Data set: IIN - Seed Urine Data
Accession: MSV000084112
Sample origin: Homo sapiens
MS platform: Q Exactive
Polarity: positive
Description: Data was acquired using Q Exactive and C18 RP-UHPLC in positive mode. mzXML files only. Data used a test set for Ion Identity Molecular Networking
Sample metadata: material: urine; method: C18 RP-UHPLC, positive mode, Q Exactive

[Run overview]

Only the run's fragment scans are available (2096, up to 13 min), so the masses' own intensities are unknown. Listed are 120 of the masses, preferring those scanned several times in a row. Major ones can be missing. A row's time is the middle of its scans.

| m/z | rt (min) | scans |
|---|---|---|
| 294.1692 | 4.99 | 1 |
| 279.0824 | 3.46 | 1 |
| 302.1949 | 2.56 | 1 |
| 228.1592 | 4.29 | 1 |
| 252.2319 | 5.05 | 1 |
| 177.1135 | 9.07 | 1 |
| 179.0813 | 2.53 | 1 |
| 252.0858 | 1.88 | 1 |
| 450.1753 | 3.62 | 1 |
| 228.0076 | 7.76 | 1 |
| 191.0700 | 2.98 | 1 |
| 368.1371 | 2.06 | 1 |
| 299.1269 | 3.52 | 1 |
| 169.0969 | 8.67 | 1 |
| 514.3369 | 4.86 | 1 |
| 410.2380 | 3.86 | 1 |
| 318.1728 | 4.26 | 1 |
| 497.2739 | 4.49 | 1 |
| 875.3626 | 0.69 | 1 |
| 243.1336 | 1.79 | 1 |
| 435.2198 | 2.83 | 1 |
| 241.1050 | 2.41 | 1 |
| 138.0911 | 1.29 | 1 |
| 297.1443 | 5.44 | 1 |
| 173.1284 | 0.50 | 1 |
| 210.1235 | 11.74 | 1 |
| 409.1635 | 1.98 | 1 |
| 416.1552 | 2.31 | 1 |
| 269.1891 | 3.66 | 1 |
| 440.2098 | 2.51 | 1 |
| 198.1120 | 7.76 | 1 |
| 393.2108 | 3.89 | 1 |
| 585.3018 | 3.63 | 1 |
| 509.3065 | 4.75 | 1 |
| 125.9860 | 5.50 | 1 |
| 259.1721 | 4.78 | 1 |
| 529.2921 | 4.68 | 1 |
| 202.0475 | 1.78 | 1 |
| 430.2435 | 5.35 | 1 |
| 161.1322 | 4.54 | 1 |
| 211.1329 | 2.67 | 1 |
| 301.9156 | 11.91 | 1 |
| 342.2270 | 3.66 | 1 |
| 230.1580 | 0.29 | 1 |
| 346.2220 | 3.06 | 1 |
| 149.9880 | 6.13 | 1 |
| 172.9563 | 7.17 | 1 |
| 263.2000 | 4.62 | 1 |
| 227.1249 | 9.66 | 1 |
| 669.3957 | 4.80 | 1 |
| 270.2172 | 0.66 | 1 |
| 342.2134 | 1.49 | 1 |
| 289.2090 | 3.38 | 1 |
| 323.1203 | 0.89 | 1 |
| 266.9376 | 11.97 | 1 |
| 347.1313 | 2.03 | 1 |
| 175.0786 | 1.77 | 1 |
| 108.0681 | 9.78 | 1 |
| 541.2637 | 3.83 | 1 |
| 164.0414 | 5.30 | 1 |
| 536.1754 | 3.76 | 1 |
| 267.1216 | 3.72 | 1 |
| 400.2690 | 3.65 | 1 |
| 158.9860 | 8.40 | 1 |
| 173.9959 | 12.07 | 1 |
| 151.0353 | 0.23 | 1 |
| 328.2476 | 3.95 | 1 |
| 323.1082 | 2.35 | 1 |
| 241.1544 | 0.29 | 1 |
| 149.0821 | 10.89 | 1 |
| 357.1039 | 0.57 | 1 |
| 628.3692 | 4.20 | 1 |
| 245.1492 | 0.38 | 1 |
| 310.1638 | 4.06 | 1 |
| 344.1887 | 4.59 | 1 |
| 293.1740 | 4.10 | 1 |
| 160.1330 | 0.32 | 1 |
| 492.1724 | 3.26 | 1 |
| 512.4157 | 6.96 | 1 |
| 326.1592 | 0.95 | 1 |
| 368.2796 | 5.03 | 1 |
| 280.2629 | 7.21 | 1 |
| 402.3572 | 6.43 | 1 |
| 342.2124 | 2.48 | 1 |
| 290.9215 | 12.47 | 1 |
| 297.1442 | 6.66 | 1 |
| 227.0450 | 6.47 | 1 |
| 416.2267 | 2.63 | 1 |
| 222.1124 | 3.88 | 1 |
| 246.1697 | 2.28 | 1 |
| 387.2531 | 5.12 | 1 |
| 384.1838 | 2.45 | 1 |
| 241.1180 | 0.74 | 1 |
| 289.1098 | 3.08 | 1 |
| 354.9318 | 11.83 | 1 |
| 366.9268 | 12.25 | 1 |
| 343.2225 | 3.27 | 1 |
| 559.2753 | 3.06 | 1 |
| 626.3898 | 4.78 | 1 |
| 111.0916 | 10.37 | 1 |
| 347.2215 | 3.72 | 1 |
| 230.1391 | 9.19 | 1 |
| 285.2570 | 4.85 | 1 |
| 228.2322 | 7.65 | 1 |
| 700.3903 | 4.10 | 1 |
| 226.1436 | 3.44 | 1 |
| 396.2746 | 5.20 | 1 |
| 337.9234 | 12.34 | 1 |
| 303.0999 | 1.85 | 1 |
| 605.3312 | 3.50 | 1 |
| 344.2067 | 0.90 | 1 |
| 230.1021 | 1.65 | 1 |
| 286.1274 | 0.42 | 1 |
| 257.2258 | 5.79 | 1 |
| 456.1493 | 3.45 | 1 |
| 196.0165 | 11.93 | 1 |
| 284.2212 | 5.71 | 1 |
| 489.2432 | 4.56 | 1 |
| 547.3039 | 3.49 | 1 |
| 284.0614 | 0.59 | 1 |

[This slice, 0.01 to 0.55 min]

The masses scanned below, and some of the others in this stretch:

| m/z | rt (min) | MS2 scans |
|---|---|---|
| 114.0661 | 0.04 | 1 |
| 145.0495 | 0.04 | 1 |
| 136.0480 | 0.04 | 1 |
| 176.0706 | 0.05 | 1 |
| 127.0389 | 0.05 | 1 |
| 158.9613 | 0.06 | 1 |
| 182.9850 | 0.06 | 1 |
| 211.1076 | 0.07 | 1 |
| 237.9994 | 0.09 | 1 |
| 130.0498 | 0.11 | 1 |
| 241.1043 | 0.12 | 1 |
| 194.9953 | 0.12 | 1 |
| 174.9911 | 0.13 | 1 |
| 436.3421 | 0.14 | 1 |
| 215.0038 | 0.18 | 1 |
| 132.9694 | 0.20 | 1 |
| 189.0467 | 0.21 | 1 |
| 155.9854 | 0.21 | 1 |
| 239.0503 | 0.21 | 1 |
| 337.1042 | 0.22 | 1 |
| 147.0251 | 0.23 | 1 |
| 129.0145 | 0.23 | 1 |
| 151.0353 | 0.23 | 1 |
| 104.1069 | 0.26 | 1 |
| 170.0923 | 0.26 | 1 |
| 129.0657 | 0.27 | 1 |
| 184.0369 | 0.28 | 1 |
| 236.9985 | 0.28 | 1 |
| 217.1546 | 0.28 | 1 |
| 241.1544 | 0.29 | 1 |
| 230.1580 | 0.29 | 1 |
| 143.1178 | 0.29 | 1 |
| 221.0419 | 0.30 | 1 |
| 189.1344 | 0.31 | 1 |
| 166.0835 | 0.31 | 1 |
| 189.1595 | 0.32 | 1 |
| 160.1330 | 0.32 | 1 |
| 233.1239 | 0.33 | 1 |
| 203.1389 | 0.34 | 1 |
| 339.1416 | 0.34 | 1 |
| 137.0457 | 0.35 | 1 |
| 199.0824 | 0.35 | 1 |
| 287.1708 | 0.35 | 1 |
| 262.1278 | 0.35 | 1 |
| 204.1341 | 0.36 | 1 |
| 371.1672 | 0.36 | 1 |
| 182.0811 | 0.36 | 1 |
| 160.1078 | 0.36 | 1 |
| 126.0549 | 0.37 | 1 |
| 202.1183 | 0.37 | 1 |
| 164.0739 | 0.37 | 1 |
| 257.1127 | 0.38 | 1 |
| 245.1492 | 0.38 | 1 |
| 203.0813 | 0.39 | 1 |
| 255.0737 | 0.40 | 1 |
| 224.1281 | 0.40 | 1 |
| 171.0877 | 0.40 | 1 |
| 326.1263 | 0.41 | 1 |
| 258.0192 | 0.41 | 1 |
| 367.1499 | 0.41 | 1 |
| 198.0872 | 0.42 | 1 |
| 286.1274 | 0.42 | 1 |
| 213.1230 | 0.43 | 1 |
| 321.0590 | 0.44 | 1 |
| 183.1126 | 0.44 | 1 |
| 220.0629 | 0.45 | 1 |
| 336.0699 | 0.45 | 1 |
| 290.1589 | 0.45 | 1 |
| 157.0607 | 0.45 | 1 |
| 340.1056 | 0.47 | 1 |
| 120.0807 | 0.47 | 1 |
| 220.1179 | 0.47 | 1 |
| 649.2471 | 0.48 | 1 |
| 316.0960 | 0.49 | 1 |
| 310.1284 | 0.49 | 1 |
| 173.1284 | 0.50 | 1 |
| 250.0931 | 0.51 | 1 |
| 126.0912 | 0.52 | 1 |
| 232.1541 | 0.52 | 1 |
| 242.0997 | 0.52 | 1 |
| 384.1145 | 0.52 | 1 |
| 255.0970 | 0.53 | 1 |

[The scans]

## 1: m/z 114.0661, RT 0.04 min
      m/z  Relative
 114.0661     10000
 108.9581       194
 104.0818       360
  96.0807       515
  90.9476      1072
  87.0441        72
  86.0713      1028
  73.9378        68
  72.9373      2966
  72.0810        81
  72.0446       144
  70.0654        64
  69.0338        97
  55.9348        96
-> Tentatively Creatinine, CN1CC(=O)NC1=N (C4H7N3O, [M+H]+).

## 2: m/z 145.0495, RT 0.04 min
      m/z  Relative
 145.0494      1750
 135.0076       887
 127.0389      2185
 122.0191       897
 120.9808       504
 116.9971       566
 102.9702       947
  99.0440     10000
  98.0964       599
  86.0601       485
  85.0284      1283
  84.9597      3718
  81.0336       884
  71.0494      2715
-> Best ion formula, uncertain: C6H9O4+. Confidence 0.88.
Fragment ions: 71.0494 C4H7O+ (loss of C2H2O3); 81.0336 C5H5O+ (loss of CH2O2 + H2O); 85.0284 C4H5O2+ (loss of C2H4O2); 99.0440 C5H7O2+ (loss of CH2O2); 127.0389 C6H7O3+ (loss of H2O); 145.0494 precursor

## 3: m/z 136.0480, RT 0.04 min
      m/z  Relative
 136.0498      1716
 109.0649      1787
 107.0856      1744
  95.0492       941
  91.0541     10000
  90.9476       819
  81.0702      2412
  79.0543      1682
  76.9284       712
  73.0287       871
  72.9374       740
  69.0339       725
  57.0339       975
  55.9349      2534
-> Ion formula C4H7N3NaO+; adduct and structure open. This ion alone may not settle the call.

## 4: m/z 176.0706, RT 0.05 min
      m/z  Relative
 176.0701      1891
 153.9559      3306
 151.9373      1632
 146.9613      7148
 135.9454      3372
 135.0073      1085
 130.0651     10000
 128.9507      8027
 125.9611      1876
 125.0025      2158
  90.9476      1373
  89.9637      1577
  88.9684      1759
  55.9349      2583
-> Ion C10H10NO2+, likely [M+H]+ of C10H9NO2; structure open. Much of the strong signal is not assigned to this ion.

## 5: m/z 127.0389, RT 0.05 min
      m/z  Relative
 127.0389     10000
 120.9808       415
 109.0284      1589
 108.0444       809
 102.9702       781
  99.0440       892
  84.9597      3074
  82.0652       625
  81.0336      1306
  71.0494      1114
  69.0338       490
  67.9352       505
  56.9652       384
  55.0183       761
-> Neutral losses: H2O to 109.0284, CO to 99.0440, CH2O2 to 81.0336. Low-mass fragments fit 109.0284 C6H5O2+, 99.0440 C5H7O2+, 81.0336 C5H5O+, 71.0494 C4H7O+, 69.0338 C4H5O+, 55.0183 C3H3O+.

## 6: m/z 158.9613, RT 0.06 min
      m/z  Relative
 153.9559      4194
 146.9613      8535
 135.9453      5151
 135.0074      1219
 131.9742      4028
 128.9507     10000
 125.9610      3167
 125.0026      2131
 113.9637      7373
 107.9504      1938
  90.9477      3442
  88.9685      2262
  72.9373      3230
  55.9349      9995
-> Likely salt cluster ion. Confidence 0.80.

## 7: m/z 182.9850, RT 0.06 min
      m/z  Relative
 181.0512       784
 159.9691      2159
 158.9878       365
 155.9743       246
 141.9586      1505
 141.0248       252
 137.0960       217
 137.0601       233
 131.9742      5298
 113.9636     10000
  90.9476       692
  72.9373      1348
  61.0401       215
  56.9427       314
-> Likely inorganic or metal-containing ion. Confidence 0.80.

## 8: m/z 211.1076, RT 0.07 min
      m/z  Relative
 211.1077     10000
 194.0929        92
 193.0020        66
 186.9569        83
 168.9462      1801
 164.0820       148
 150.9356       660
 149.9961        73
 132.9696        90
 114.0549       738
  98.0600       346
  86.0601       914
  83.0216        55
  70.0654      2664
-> [M+H]+ of C10H14N2O3; a weak lead is Cyclic-Pro-hyp, O=C1C2CC(O)CN2C(=O)C2CCCN12 or something close to it. Confidence 0.52. Likely class: Carboxylic acids and derivatives. A better scan would help confirm this.
Fragment ions: 70.0654 C4H8N+ (loss of C6H7NO3); 86.0601 C4H8NO+ (loss of C6H7NO2); 98.0600 C5H8NO+ (loss of C5H7NO2); 114.0549 C5H8NO2+ (loss of C5H7NO); 211.1077 precursor

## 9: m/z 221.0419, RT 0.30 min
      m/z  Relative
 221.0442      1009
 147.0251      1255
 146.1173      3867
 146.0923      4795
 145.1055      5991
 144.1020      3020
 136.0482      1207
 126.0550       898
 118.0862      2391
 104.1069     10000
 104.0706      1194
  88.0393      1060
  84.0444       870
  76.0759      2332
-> Low-mass fragments fit 104.0706 C4H10NO2+, 88.0393 C3H6NO2+, 84.0444 C4H6NO+, 76.0759 C3H10NO+.

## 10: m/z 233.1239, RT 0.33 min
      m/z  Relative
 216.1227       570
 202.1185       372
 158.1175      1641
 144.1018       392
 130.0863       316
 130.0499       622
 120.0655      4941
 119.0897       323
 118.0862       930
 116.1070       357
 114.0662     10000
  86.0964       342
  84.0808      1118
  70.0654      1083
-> [M+H]+ of C8H16N4O4; a weak lead is CC(O)C(NC(=O)CN(C)C(=N)N)C(=O)O or something close to it. Confidence 0.50.
Fragment ions: 70.0654 C4H8N+ (loss of C4H9N3O4); 84.0808 C5H10N+ (loss of C3H7N3O4); 114.0662 C4H8N3O+ (loss of C4H9NO3); 118.0862 C5H12NO2+ (loss of C3H5N3O2); 120.0655 C4H10NO3+ (loss of C4H7N3O); 130.0499 C5H8NO3+ (loss of C3H9N3O)
Chance of each structure for C8H16N4O4 [M+H]+: 0.41 CC(O)C(NC(=O)CN(C)C(=N)N)C(=O)O; 0.59 other

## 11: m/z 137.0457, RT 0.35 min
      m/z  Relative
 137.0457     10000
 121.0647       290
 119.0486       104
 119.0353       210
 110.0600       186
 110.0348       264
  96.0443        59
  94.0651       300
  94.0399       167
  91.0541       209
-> Ion formula C5H5N4O+; adduct and structure open.

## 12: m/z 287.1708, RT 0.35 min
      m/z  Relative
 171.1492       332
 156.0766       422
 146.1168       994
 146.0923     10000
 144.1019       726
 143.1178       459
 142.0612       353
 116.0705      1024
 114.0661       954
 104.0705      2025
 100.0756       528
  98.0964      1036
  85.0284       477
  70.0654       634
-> Tentative formulas, best first: C12H23N4O4+ 0.45. Low-mass fragments fit 146.0923 C5H12N3O2+, 144.1019 C7H14NO2+, 116.0705 C5H10NO2+, 114.0661 C4H8N3O+, 104.0705 C4H10NO2+, 100.0756 C5H10NO+, 98.0964 C6H12N+, 70.0654 C4H8N+.

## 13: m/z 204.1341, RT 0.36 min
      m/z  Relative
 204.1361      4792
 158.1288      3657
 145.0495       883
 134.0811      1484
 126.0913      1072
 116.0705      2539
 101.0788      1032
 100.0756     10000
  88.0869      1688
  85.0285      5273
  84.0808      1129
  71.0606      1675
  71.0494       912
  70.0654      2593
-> Ion C8H18N3O3+, likely [M+H]+ of C8H17N3O3; structure open. Confidence 0.72.
Fragment ions: 70.0654 C4H8N+ (loss of C4H10N2O3); 71.0494 C4H7O+ (loss of C4H11N3O2); 71.0606 C3H7N2+ (loss of C5H11NO3); 84.0808 C5H10N+ (loss of C3H8N2O3); 85.0285 C4H5O2+ (loss of C4H13N3O); 88.0869 C3H10N3+ (loss of C5H8O3); 100.0756 C5H10NO+ (loss of C3H8N2O2); 116.0705 C5H10NO2+ (loss of C3H8N2O); 126.0913 C7H12NO+ (loss of CH6N2O2); 134.0811 C5H12NO3+ (loss of C3H6N2); 158.1288 C7H16N3O+ (loss of CH2O2); 204.1361 precursor

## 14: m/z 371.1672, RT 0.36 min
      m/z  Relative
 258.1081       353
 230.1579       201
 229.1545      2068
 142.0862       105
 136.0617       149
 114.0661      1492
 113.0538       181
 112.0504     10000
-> Tentative formulas, best first: C14H23N6O6+ 0.42. Low-mass fragments fit 114.0661 C4H8N3O+, 112.0504 C4H6N3O+.

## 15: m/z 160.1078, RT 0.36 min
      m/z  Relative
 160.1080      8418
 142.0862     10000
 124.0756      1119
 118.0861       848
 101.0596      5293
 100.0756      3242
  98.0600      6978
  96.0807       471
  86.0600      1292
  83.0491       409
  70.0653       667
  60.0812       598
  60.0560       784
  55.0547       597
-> Ion C6H14N3O2+, likely [M+H]+ of C6H13N3O2; structure open. Confidence 0.96.
Fragment ions: 55.0547 C4H7+ (loss of C2H7N3O2); 60.0812 C3H10N+ (loss of C3H4N2O2); 70.0653 C4H8N+ (loss of C2H6N2O2); 83.0491 C5H7O+ (loss of CH7N3O); 86.0600 C4H8NO+ (loss of C2H6N2O); 98.0600 C5H8NO+ (loss of CH6N2O); 100.0756 C5H10NO+ (loss of CH4N2O); 101.0596 C5H9O2+ (loss of CH5N3); 118.0861 C5H12NO2+ (loss of CH2N2); 160.1080 precursor
Chance of each structure for C6H13N3O2 [M+H]+: 0.14 delta-guanidinovaleric acid, N=C(N)NCCCCC(=O)O; 0.86 other

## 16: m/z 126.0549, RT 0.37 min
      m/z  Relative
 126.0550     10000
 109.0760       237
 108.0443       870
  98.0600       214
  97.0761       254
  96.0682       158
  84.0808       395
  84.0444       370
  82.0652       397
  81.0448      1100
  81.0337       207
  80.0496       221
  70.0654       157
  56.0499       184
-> Ion C6H8NO2+, likely [M+H]+ of C6H7NO2; structure open. Confidence 0.86.
Fragment ions: 56.0499 C3H6N+ (loss of C3H2O2); 70.0654 C4H8N+ (loss of C2O2); 80.0496 C5H6N+ (loss of CH2O2); 81.0337 C5H5O+ (loss of CH3NO); 82.0652 C5H8N+ (loss of CO2); 84.0444 C4H6NO+ (loss of C2H2O); 98.0600 C5H8NO+ (loss of CO); 108.0443 C6H6NO+ (loss of H2O); 126.0550 precursor

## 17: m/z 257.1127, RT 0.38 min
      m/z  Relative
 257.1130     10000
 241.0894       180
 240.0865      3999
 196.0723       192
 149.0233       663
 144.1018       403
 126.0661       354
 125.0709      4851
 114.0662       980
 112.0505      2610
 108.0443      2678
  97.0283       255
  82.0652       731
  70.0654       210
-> Ion C11H17N2O5+, likely [M+H]+ of C11H16N2O5; structure open. Confidence 0.81.
Fragment ions: 70.0654 C4H8N+ (loss of C7H9NO5); 82.0652 C5H8N+ (loss of C6H9NO5); 97.0283 C5H5O2+ (loss of C6H12N2O3); 108.0443 C6H6NO+ (loss of C5H11NO4); 125.0709 C6H9N2O+ (loss of C5H8O4); 144.1018 C7H14NO2+ (loss of C4H3NO3); 149.0233 C8H5O3+; 240.0865 C11H14NO5+ (loss of NH3); 257.1130 precursor
Chance of each structure for C11H16N2O5 [M+H]+: 0.45 1-(beta-Ribofuranosyl)-1,4-dihydronicotinamide, NC(=O)C1=CN(C2OC(CO)C(O)C2O)C=CC1; 0.55 other

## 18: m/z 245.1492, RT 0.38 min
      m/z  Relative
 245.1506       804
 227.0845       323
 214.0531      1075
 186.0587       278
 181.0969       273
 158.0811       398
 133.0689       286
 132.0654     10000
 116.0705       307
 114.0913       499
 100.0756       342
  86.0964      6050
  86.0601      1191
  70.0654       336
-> [M+H]+ of C11H20N2O4; a weak lead is CC(C)CC(N)C(=O)N1CC(O)CC1C(=O)O or something close to it. Confidence 0.68. Likely class: Carboxylic acids and derivatives.
Fragment ions: 86.0601 C4H8NO+ (loss of C7H13NO3); 86.0964 C5H12N+ (loss of C6H9NO4); 114.0913 C6H12NO+ (loss of C5H9NO3); 132.0654 C5H10NO3+ (loss of C6H11NO); 245.1506 precursor

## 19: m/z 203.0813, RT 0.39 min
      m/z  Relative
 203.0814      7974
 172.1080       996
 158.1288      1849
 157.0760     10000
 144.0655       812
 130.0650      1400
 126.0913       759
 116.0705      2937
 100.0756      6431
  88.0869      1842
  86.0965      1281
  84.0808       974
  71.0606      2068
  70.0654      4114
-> Ion formula C11H11N2O2+; adduct and structure open.

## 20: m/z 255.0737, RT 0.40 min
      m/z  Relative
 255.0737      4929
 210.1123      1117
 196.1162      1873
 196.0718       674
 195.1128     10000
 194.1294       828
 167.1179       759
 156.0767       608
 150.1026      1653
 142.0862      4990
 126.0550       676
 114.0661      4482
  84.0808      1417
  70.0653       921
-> Best ion formula, uncertain: C9H16KN2O4+. This ion alone may not settle the call.

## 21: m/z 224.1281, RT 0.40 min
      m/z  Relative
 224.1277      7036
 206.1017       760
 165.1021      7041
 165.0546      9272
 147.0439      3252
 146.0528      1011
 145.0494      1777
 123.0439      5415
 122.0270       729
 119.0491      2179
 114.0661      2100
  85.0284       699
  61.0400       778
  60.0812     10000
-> Likely tyrosine betaine, C[N+](C)(C)C(Cc1ccc(O)cc1)C(=O)O (C12H18NO3, [M]+). Confidence 0.70. Likely class: Carboxylic acids and derivatives.
Fragment ions: 60.0812 C3H10N+ protonated trimethylamine; 85.0284 C4H5O2+ (loss of C8H13NO); 119.0491 C8H7O+ (loss of C4H11NO2); 123.0439 C7H7O2+ (loss of C5H11NO); 147.0439 C9H7O2+; 165.0546 C9H9O3+ from *C(Cc1ccc(O)cc1)C(=O)O; 224.1277 precursor
Chance of each structure for C12H18NO3 [M]+: 0.70 tyrosine betaine, C[N+](C)(C)C(Cc1ccc(O)cc1)C(=O)O; 0.30 other

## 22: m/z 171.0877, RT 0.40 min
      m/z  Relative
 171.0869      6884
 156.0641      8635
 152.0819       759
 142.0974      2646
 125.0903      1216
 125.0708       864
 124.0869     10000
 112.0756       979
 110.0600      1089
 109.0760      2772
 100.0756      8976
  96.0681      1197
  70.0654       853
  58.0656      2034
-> Ion formula C6H11N4O2+; adduct and structure open. Confidence 0.95.
Fragment ions: 58.0656 C3H8N+ (loss of C3H3N3O2); 70.0654 C4H8N+ (loss of C2H3N3O2); 100.0756 C5H10NO+ (loss of CHN3O); 156.0641 C5H8N4O2+•; 171.0869 precursor

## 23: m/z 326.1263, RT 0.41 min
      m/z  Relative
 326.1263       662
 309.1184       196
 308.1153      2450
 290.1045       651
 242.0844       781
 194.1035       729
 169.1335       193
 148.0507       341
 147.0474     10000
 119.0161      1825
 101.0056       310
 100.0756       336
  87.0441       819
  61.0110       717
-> Ion C12H24NO7S+, likely [M+H]+ of C12H23NO7S; structure open. Confidence 0.86.
Fragment ions: 61.0110 C2H5S+; 87.0441 C4H7O2+; 119.0161 C4H7O2S+; 147.0474 C6H11O2S+ (loss of C6H13NO5); 242.0844 C11H16NO3S+; 290.1045 C12H20NO5S+ (loss of 2 H2O); 308.1153 C12H22NO6S+ (loss of H2O); 326.1263 precursor

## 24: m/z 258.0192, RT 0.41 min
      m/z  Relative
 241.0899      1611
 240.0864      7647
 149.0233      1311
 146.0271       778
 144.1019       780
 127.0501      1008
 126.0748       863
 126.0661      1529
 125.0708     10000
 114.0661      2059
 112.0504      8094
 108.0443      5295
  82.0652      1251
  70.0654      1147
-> Ion formula C8H13KNO4S+; adduct and structure open. This ion alone may not settle the call.

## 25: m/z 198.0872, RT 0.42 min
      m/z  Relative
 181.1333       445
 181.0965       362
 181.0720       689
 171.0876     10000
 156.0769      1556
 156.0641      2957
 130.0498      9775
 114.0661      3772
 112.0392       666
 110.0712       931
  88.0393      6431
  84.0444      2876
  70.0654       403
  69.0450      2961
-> Ion C8H12N3O3+, likely [M+H]+ of C8H11N3O3; structure open. Confidence 0.95. Likely class: Carboxylic acids and derivatives.
Fragment ions: 69.0450 C3H5N2+ (loss of C5H7NO3); 70.0654 C4H8N+ (loss of C4H4N2O3); 84.0444 C4H6NO+ (loss of C4H6N2O2); 88.0393 C3H6NO2+ (loss of C5H6N2O); 110.0712 C5H8N3+ (loss of C3H4O3); 112.0392 C5H6NO2+ (loss of C3H6N2O); 114.0661 C4H8N3O+ (loss of C4H4O2); 130.0498 C5H8NO3+ (loss of C3H4N2); 156.0769 C6H10N3O2+ (loss of C2H2O)

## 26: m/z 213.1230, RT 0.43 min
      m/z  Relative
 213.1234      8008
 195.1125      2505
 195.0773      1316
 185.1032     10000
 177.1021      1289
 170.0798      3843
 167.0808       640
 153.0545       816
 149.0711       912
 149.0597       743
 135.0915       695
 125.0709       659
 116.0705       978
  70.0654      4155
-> Ion C10H17N2O3+, likely [M+H]+ of C10H16N2O3; structure open.

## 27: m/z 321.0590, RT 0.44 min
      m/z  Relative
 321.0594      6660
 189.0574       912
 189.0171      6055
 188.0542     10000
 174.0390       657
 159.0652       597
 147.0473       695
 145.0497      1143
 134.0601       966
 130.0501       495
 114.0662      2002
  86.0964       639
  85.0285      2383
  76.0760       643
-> Tentative formulas, best first: C9H14N4O7P+ 0.44. Neutral losses: C5H8O4 to 189.0171. Low-mass fragments fit 159.0652 C7H11O4+, 145.0497 C6H9O4+, 114.0662 C4H8N3O+, 86.0964 C5H12N+, 85.0285 C4H5O2+, 76.0760 C3H10NO+.

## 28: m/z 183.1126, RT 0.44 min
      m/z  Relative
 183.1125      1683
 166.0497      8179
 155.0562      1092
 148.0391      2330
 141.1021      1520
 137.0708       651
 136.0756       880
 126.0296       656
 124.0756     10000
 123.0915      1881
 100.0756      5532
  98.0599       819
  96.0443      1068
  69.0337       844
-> Ion C9H15N2O2+, likely [M+H]+ of C9H14N2O2; structure open. Confidence 0.75.
Fragment ions: 69.0337 C4H5O+ (loss of C5H10N2O); 96.0443 C5H6NO+ (loss of C4H9NO); 98.0599 C5H8NO+ (loss of C4H7NO); 100.0756 C5H10NO+ (loss of C4H5NO); 123.0915 C7H11N2+ (loss of C2H4O2); 124.0756 C7H10NO+ (loss of C2H5NO); 136.0756 C8H10NO+ (loss of CH5NO); 137.0708 C7H9N2O+ (loss of C2H6O); 141.1021 C7H13N2O+ (loss of C2H2O); 183.1125 precursor

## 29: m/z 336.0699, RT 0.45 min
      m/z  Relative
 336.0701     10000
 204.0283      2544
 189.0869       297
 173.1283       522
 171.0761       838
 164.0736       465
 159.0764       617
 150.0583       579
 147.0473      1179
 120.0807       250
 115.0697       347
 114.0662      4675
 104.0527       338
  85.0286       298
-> Neutral losses: C5H8O4 to 204.0283. Low-mass fragments fit 171.0761 C7H11N2O3+, 159.0764 C6H11N2O3+, 120.0807 C8H10N+, 114.0662 C4H8N3O+, 85.0286 C4H5O2+.

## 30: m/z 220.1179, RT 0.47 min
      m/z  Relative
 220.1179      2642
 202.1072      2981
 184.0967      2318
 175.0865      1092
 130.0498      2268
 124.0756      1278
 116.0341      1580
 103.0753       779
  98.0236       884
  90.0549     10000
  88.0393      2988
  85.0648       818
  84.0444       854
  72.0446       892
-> Level 3: C9H17NO5 | [M+H]+ | pantothenic acid or isomer | CC(C)(CO)C(O)C(=O)NCCC(=O)O. (Organic oxygen compounds / Organooxygen compounds).
Fragment ions: 72.0446 C3H6NO+ (loss of C6H12O4); 85.0648 C5H9O+ (loss of C4H9NO4); 90.0549 C3H8NO2+ (loss of C6H10O3); 98.0236 C4H4NO2+; 103.0753 C5H11O2+ (loss of C4H7NO3); 116.0341 C4H6NO3+ (loss of C5H12O2); 124.0756 C7H10NO+; 184.0967 C9H14NO3+ (loss of 2 H2O); 202.1072 C9H16NO4+ (loss of H2O); 220.1179 precursor

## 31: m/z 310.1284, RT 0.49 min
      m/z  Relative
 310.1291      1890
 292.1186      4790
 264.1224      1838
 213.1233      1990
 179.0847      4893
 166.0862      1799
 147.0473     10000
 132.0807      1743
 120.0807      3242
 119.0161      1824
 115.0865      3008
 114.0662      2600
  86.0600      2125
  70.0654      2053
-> Best ion formula, uncertain: C15H20NO6+. Confidence 0.61.
Fragment ions: 70.0654 C4H8N+; 86.0600 C4H8NO+; 120.0807 C8H10N+ (loss of C7H10O6); 132.0807 C9H10N+ (loss of C6H10O6); 166.0862 C9H12NO2+ (loss of C6H8O4); 179.0847 C14H11+; 264.1224 C14H18NO4+ (loss of CH2O2); 292.1186 C15H18NO5+ (loss of H2O); 310.1291 precursor

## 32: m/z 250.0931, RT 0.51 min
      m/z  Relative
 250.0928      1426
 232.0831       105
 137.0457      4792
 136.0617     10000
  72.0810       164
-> Ion C10H12N5O3+, likely [M+H]+ of C10H11N5O3; structure open. Confidence 0.87.
Fragment ions: 136.0617 C5H6N5+ (loss of C5H6O3); 137.0457 C5H5N4O+ (loss of C5H7NO2); 250.0928 precursor
Chance of each structure for C10H11N5O3 [M+H]+: 0.11 Nc1ncnc2c1ncn2C1OC(CO)C2OC21; 0.07 Nc1ncnc2c1ncn2C1C=C(O)C(CO)O1 (in silico); 0.06 Nc1ncnc2c1ncn2C1OC(CO)=CC1O; 0.03 2-(6-aminopurin-9-yl)-5-methylideneoxolane-3,4-diol, C=C1OC(n2cnc3c(N)ncnc32)C(O)C1O; 0.73 other

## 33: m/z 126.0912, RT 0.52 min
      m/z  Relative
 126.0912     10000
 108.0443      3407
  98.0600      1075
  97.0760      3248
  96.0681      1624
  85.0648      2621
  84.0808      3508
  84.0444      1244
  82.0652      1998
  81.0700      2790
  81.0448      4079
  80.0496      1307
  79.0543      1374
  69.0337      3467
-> Ion formula C7H12NO+; adduct and structure open. Confidence 0.97.
Fragment ions: 69.0337 C4H5O+ (loss of C3H7N); 79.0543 C6H7+ (loss of CH5NO); 80.0496 C5H6N+ (loss of C2H6O); 81.0700 C6H9+ (loss of CH3NO); 82.0652 C5H8N+ (loss of C2H4O); 84.0444 C4H6NO+ (loss of C3H6); 84.0808 C5H10N+ (loss of C2H2O); 85.0648 C5H9O+ (loss of C2H3N); 98.0600 C5H8NO+ (loss of C2H4); 126.0912 precursor

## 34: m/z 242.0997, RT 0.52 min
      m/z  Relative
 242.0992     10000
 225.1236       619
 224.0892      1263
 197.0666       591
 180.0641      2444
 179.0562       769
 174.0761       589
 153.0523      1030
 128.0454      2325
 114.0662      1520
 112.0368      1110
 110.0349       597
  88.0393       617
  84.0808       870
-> Elutes with scan 30, and the two masses fit one molecule, C9H17NO5, as [M+H]+ there and [M+Na]+ here. So this ion is probably C9H17NNaO5+.

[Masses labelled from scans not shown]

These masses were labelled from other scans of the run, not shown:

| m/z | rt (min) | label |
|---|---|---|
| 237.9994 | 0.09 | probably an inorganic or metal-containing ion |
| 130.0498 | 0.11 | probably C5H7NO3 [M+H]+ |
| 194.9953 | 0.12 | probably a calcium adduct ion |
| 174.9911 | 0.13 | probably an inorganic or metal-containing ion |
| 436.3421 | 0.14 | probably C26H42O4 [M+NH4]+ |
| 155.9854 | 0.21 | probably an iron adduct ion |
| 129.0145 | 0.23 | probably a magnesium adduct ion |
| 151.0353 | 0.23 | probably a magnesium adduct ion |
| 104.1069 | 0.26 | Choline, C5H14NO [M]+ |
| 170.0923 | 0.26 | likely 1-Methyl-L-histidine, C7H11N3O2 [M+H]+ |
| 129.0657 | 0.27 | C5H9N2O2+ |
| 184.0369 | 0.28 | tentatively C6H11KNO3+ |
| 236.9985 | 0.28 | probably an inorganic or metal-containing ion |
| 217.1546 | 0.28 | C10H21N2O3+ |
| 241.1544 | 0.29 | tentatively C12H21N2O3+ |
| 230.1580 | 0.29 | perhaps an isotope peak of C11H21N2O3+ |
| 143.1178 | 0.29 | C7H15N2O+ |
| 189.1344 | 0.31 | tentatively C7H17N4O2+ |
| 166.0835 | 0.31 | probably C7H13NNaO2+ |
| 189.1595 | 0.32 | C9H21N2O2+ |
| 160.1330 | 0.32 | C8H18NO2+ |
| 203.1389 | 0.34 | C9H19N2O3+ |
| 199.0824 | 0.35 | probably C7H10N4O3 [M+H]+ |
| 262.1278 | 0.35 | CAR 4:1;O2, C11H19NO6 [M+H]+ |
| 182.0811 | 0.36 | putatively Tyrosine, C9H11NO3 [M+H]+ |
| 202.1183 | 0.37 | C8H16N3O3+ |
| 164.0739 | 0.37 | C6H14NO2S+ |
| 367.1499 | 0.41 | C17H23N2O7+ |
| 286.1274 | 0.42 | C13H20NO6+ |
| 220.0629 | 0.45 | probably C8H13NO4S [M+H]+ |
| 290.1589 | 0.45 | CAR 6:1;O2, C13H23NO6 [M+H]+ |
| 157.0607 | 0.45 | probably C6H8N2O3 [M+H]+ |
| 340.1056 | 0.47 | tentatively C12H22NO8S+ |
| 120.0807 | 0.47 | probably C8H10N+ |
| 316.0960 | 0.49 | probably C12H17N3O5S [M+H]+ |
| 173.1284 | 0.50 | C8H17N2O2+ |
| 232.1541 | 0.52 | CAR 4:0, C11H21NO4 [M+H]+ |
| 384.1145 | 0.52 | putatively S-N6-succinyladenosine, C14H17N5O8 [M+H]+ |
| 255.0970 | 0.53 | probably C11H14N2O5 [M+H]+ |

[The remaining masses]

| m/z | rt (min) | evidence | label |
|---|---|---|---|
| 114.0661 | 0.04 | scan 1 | tentatively Creatinine, C4H7N3O [M+H]+ |
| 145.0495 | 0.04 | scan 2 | tentatively C6H9O4+ |
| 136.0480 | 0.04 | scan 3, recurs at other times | probably C4H7N3NaO+ (perhaps background, or a peak's tail) |
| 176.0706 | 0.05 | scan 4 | probably C10H9NO2 [M+H]+ (the spectrum may be mixed) |
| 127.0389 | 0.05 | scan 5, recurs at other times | no label (perhaps background, or a peak's tail) |
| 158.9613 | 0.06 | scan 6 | probably a salt cluster ion |
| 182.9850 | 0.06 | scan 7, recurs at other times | probably an inorganic or metal-containing ion (perhaps background, or a peak's tail) |
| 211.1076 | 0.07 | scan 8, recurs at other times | tentatively Cyclic-Pro-hyp or an isomer, C10H14N2O3 [M+H]+ (perhaps background, or a peak's tail) |
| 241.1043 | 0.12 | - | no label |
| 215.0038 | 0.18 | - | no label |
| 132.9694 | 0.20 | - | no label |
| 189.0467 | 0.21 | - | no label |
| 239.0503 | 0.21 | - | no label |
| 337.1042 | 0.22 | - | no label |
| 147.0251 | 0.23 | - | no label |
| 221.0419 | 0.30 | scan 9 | no label |
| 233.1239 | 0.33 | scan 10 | tentatively CC(O)C(NC(=O)CN(C)C(=N)N)C(=O)O or an isomer, C8H16N4O4 [M+H]+ |
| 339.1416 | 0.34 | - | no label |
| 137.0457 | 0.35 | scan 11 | probably C5H5N4O+ |
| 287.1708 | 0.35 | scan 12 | no label |
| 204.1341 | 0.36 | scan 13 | probably C8H17N3O3 [M+H]+ |
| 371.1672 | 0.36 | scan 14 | no label |
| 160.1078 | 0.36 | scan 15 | probably C6H13N3O2 [M+H]+ |
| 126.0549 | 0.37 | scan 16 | probably C6H7NO2 [M+H]+ |
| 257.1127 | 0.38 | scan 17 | probably C11H16N2O5 [M+H]+ |
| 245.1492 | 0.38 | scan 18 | tentatively CC(C)CC(N)C(=O)N1CC(O)CC1C(=O)O or an isomer, C11H20N2O4 [M+H]+ |
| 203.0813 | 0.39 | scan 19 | probably C11H11N2O2+ |
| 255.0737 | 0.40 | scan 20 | tentatively C9H16KN2O4+ |
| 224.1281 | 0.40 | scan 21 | likely tyrosine betaine, C12H18NO3 [M]+ |
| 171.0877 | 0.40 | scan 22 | C6H11N4O2+ |
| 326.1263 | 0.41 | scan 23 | probably C12H23NO7S [M+H]+ |
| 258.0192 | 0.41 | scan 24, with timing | probably [M+K]+ of the molecule that gives 220.0629 (C8H13NO4S) |
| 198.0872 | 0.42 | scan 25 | probably C8H11N3O3 [M+H]+ |
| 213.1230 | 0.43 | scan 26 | probably C10H16N2O3 [M+H]+ |
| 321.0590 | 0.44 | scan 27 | no label |
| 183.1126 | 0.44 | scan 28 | probably C9H14N2O2 [M+H]+ |
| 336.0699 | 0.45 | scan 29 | no label |
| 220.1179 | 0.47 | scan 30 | tentatively pantothenic acid or an isomer, C9H17NO5 [M+H]+ |
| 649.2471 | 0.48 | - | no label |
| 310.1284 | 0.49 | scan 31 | tentatively C15H20NO6+ |
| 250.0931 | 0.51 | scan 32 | probably C10H11N5O3 [M+H]+ |
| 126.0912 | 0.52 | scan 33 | C7H12NO+ |
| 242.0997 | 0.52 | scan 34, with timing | probably [M+Na]+ of the molecule that gives 220.1179 (tentatively pantothenic acid or an isomer) |

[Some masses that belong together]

- At 0.45 min, 2 masses probably come from one molecule, C8H13NO4S: 220.0629 [M+H]+ and 258.0192 [M+K]+.
- At 0.47 min, 2 masses probably come from one molecule, tentatively pantothenic acid or an isomer (C9H17NO5): 220.1179 [M+H]+ and 242.0997 [M+Na]+.